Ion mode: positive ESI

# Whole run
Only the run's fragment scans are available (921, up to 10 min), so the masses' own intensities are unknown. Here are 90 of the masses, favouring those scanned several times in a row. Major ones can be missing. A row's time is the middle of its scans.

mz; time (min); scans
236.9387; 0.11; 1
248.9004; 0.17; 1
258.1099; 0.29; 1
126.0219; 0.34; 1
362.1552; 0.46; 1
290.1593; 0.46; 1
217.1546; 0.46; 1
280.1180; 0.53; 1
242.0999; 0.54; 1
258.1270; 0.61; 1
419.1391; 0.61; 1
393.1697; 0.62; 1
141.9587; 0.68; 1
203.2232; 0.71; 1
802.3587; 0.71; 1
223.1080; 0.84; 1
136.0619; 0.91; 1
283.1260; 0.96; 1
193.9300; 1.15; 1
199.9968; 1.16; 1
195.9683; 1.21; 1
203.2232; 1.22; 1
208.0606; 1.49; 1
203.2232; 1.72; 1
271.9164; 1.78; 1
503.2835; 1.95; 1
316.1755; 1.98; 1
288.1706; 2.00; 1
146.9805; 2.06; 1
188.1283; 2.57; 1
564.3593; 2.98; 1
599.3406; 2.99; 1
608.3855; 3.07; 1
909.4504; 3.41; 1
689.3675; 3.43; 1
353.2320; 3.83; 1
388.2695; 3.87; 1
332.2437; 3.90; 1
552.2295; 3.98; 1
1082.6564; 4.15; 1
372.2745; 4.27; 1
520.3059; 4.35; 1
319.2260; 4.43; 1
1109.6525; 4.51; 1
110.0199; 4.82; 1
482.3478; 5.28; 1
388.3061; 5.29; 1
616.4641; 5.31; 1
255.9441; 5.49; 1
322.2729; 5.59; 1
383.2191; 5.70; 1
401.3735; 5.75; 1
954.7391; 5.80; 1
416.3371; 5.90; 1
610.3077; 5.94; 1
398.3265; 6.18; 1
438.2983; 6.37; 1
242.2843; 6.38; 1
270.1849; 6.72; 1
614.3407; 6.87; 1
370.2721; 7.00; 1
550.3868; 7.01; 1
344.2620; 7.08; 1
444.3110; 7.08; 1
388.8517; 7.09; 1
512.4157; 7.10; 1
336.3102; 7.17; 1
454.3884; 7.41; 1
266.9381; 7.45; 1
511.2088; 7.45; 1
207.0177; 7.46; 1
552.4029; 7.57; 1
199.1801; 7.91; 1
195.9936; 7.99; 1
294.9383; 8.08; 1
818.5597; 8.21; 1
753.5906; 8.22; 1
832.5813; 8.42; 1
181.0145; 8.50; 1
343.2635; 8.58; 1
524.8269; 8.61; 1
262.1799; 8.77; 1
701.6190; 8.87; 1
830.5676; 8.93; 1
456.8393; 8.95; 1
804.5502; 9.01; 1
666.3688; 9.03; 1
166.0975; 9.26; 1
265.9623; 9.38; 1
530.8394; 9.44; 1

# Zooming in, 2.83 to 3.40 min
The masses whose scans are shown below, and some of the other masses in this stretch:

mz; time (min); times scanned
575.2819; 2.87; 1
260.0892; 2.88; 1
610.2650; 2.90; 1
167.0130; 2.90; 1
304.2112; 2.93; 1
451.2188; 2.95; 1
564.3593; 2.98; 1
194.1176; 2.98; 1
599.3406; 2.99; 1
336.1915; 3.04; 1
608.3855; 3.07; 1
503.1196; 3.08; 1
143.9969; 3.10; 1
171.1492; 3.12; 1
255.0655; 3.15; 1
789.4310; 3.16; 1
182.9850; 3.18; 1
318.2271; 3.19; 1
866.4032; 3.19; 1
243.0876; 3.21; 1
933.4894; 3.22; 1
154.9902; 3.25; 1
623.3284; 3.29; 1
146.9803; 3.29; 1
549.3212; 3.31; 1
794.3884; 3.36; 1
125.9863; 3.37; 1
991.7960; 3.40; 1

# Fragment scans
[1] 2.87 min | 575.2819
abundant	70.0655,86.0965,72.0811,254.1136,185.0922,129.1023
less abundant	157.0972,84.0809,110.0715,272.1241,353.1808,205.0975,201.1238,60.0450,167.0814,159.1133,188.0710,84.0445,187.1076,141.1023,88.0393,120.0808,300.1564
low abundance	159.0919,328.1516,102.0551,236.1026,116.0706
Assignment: Best ion formula, uncertain: C27H39N6O8+. This spectrum alone may not be enough to confirm it. Confidence 0.68.
Peaks: 353.1808 C16H25N4O5+ | 328.1516 C14H22N3O6+ | 300.1564 C13H22N3O5+ | 272.1241 C11H18N3O5+ | 254.1136 C11H16N3O4+ | 205.0975 C11H13N2O2+ | 201.1238 C9H17N2O3+ | 188.0710 C11H10NO2+ | 187.1076 C8H15N2O3+ | 185.0922 C8H13N2O3+ | 167.0814 C8H11N2O2+ | 159.1133 C7H15N2O2+ | 159.0919 C10H11N2+ | 157.0972 C7H13N2O2+ | 141.1023 C7H13N2O+ | 129.1023 C6H13N2O+ | 120.0808 C8H10N+ | 110.0715 C5H8N3+ | 88.0393 C3H6NO2+ | 86.0965 C5H12N+ | 84.0809 C5H10N+ | 84.0445 C4H6NO+ | 72.0811 C4H10N+ | 70.0655 C4H8N+ | 60.0450 C2H6NO+
Structure candidates for C27H38N6O8 [M+H]+, most likely first: O=C1CCC(C(=O)NCC(=O)N2CCCC2C(=O)N2CCCC2C(=O)N2CCCC2C(=O)N2CCCC2C(=O)O)N1 (in silico) 0.12 | not listed 0.88

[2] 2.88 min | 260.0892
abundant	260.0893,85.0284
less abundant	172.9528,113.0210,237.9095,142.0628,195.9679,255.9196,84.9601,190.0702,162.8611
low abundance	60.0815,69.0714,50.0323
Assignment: Likely N-lactoyl-phenylalanine, CC(O)C(=O)NC(Cc1ccccc1)C(=O)O (C12H15NO4, [M+Na]+). Confidence 0.80. Class: Carboxylic acids and derivatives. This scan alone may not settle the call.
Peaks: 260.0893 C12H15NNaO4+ precursor | 142.0628 C8H9NNa+ | 113.0210 C3H6NaO3+ | 85.0284 C4H5O2+ | 60.0815 C3H10N+
Structure candidates for C12H15NO4 [M+Na]+, most likely first: N-lactoyl-phenylalanine, CC(O)C(=O)NC(Cc1ccccc1)C(=O)O 0.80 | 3-hydroxypropionyl phenylalanine, O=C(CCO)NC(Cc1ccccc1)C(=O)O 0.03 | 2-hydroxypropanoyl (2S)-2-amino-3-phenylpropanoate, CC(O)C(=O)OC(=O)C(N)Cc1ccccc1 0.03 | not listed 0.14

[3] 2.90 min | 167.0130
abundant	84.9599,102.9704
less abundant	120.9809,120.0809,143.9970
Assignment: Likely calcium adduct ion: CaC5H7N2O2+. Confidence 0.86.

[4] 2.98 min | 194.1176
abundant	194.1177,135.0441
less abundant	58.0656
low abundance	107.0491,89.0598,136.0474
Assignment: [M]+ of C11H16NO2; best candidate, uncertain: (4-carboxyphenyl)methyl-trimethylazanium, C[N+](C)(C)Cc1ccc(C(=O)O)cc1. Confidence 0.58.
Peaks: 194.1177 C11H16NO2+ precursor | 135.0441 C8H7O2+ | 107.0491 C7H7O+ | 58.0656 C3H8N+
Structure candidates for C11H16NO2 [M]+, most likely first: (4-carboxyphenyl)methyl-trimethylazanium, C[N+](C)(C)Cc1ccc(C(=O)O)cc1 0.58 | (3-carboxyphenyl)methyl-trimethylazanium, C[N+](C)(C)Cc1cccc(C(=O)O)c1 0.06 | not listed 0.36

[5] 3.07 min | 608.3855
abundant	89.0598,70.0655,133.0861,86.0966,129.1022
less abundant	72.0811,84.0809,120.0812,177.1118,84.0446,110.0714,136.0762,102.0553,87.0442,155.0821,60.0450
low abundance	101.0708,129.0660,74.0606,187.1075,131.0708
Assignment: Best ion formula, uncertain: C26H58NO14+. Confidence 0.78.
Peaks: 177.1118 C8H17O4+ | 133.0861 C6H13O3+ | 89.0598 C4H9O2+ | 87.0442 C4H7O2+

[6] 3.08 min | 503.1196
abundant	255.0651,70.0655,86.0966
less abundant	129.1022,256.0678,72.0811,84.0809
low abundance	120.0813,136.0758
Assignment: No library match. Ranked ion formulas (unconfirmed): C16H27N2O14S+, score 0.17; C25H19N4O8+, score 0.09. Fragments with one fitting formula: 129.1022 C6H13N2O+, 86.0966 C5H12N+, 84.0809 C5H10N+, 72.0811 C4H10N+, 70.0655 C4H8N+.

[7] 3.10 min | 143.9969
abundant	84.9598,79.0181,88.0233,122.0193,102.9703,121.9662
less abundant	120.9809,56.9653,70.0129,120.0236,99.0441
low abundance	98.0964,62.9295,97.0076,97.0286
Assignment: Likely inorganic or metal-containing ion. This scan alone may not settle the call. Confidence 0.78.

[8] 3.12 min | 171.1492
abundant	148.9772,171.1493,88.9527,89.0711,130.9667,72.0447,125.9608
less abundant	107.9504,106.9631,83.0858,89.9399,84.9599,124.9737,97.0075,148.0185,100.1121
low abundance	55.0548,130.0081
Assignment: Best ion formula, uncertain: C9H19N2O+. Some main peaks are unassigned, so the spectrum may be mixed.

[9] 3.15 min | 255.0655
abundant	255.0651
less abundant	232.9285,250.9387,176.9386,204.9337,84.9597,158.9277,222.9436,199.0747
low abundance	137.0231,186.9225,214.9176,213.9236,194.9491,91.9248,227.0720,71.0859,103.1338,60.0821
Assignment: Likely inorganic or metal-containing ion. Confidence 0.80.

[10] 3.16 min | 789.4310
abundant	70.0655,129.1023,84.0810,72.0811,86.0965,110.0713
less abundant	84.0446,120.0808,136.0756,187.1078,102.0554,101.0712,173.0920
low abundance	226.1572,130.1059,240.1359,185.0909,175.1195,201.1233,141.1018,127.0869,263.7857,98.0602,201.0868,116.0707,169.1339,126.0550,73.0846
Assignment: Best ion formula, uncertain: C33H61N10O10S+. This scan alone may not settle the call. Confidence 0.65.
Peaks: 201.1233 C9H17N2O3+ | 187.1078 C8H15N2O3+ | 175.1195 C6H15N4O2+ | 173.0920 C7H13N2O3+ | 141.1018 C7H13N2O+ | 136.0756 C8H10NO+ | 129.1023 C6H13N2O+ | 120.0808 C8H10N+ | 110.0713 C5H8N3+ | 102.0554 C4H8NO2+ | 101.0712 C4H9N2O+ | 86.0965 C5H12N+ | 84.0810 C5H10N+ | 84.0446 C4H6NO+ | 72.0811 C4H10N+ | 70.0655 C4H8N+

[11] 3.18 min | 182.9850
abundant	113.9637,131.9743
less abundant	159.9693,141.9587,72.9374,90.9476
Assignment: Likely inorganic or metal-containing ion. Confidence 0.80.

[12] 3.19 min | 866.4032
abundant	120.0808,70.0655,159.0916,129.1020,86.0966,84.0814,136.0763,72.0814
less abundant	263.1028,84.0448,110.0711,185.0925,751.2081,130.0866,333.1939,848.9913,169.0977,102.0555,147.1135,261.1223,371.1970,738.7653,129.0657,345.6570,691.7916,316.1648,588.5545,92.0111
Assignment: C41H56N9O12+; most likely C41H55N9O12 as [M+H]+. No structure assigned. Confidence 0.87. Class: Polypeptides.
Peaks: 263.1028 C13H15N2O4+ | 185.0925 C8H13N2O3+ | 169.0977 C8H13N2O2+ | 159.0916 C10H11N2+ | 147.1135 C6H15N2O2+ | 136.0763 C8H10NO+ | 130.0866 C6H12NO2+ | 129.1020 C6H13N2O+ | 129.0657 C5H9N2O2+ | 120.0808 C8H10N+ | 110.0711 C5H8N3+ | 102.0555 C4H8NO2+ | 86.0966 C5H12N+ | 84.0814 C5H10N+ | 84.0448 C4H6NO+ | 72.0814 C4H10N+ | 70.0655 C4H8N+
Structure candidates for C41H55N9O12 [M+H]+, most likely first: CC(=O)NC(C)C(=O)NC(Cc1ccccc1)C(=O)NC(CC(=O)O)C(=O)NCC(=O)NC(C(=O)NC(Cc1c[nH]c2ccccc12)C(=O)NC(CCCCN)C(=O)O)C(C)O (in silico) 0.12 | not listed 0.88

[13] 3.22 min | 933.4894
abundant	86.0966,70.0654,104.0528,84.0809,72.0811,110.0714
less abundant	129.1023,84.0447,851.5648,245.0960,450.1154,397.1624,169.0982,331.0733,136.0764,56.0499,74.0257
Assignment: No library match. No formula scored well. Fragments with one fitting formula: 136.0764 C8H10NO+, 129.1023 C6H13N2O+, 110.0714 C5H8N3+, 86.0966 C5H12N+, 84.0809 C5H10N+, 84.0447 C4H6NO+, 72.0811 C4H10N+, 70.0654 C4H8N+, 56.0499 C3H6N+.

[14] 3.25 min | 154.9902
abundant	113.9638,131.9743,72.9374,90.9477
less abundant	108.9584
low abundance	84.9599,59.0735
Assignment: Likely inorganic or metal-containing ion. Confidence 0.80.

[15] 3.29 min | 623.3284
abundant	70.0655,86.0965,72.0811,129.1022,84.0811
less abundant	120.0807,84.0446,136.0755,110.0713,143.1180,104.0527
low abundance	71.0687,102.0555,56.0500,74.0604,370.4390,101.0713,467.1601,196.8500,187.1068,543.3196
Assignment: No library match. Ranked ion formulas (unconfirmed): C30H47N4O10+, score 0.08. Fragments with one fitting formula: 143.1180 C7H15N2O+, 129.1022 C6H13N2O+, 120.0807 C8H10N+, 110.0713 C5H8N3+, 86.0965 C5H12N+, 84.0811 C5H10N+, 84.0446 C4H6NO+, 72.0811 C4H10N+, 70.0655 C4H8N+.

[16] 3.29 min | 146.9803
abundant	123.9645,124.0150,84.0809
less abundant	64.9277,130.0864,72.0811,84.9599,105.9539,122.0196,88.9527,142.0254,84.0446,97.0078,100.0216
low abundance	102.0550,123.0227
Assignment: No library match. No formula scored well.

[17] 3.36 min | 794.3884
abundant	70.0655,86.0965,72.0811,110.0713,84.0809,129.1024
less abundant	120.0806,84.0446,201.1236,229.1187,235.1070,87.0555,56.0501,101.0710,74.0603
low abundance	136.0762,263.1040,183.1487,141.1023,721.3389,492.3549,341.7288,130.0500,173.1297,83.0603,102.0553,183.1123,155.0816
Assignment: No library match. No formula scored well. Fragments with one fitting formula: 129.1024 C6H13N2O+, 120.0806 C8H10N+, 110.0713 C5H8N3+, 101.0710 C4H9N2O+, 87.0555 C3H7N2O+, 86.0965 C5H12N+, 84.0809 C5H10N+, 84.0446 C4H6NO+, 74.0603 C3H8NO+, 72.0811 C4H10N+, 70.0655 C4H8N+, 56.0501 C3H6N+.

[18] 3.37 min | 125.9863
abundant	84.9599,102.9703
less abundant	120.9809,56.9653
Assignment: Likely calcium adduct ion: CaC3H4NO2+. Confidence 0.65.

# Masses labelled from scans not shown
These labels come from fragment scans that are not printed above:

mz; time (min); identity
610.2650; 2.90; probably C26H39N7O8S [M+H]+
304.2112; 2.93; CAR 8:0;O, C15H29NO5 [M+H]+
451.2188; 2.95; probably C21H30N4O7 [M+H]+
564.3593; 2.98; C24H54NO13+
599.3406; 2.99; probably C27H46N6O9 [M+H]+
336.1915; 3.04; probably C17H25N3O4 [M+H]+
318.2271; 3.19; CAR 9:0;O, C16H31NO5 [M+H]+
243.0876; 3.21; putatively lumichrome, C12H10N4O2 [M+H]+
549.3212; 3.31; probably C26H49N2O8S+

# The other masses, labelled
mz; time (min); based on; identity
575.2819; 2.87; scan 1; tentatively C27H39N6O8+
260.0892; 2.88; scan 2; likely N-lactoyl-phenylalanine, C12H15NO4 [M+Na]+
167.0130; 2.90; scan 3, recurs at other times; probably a calcium adduct ion (perhaps background, or a peak's tail)
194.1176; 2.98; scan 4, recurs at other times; tentatively (4-carboxyphenyl)methyl-trimethylazanium, C11H16NO2 [M]+, usually a lab contaminant (perhaps background, or a peak's tail)
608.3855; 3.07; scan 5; tentatively C26H58NO14+
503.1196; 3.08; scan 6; no label
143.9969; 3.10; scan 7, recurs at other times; probably an inorganic or metal-containing ion (perhaps background, or a peak's tail)
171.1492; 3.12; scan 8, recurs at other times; tentatively C9H19N2O+ (the spectrum may be mixed) (perhaps background, or a peak's tail)
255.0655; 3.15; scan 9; probably an inorganic or metal-containing ion
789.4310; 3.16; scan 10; tentatively C33H61N10O10S+
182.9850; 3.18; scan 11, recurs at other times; probably an inorganic or metal-containing ion (perhaps background, or a peak's tail)
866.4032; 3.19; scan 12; probably C41H55N9O12 [M+H]+
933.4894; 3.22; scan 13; no label
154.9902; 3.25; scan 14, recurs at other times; probably an inorganic or metal-containing ion (perhaps background, or a peak's tail)
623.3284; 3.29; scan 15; no label
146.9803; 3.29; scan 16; no label
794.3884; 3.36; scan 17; no label
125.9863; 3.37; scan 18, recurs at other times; probably a calcium adduct ion (perhaps background, or a peak's tail)
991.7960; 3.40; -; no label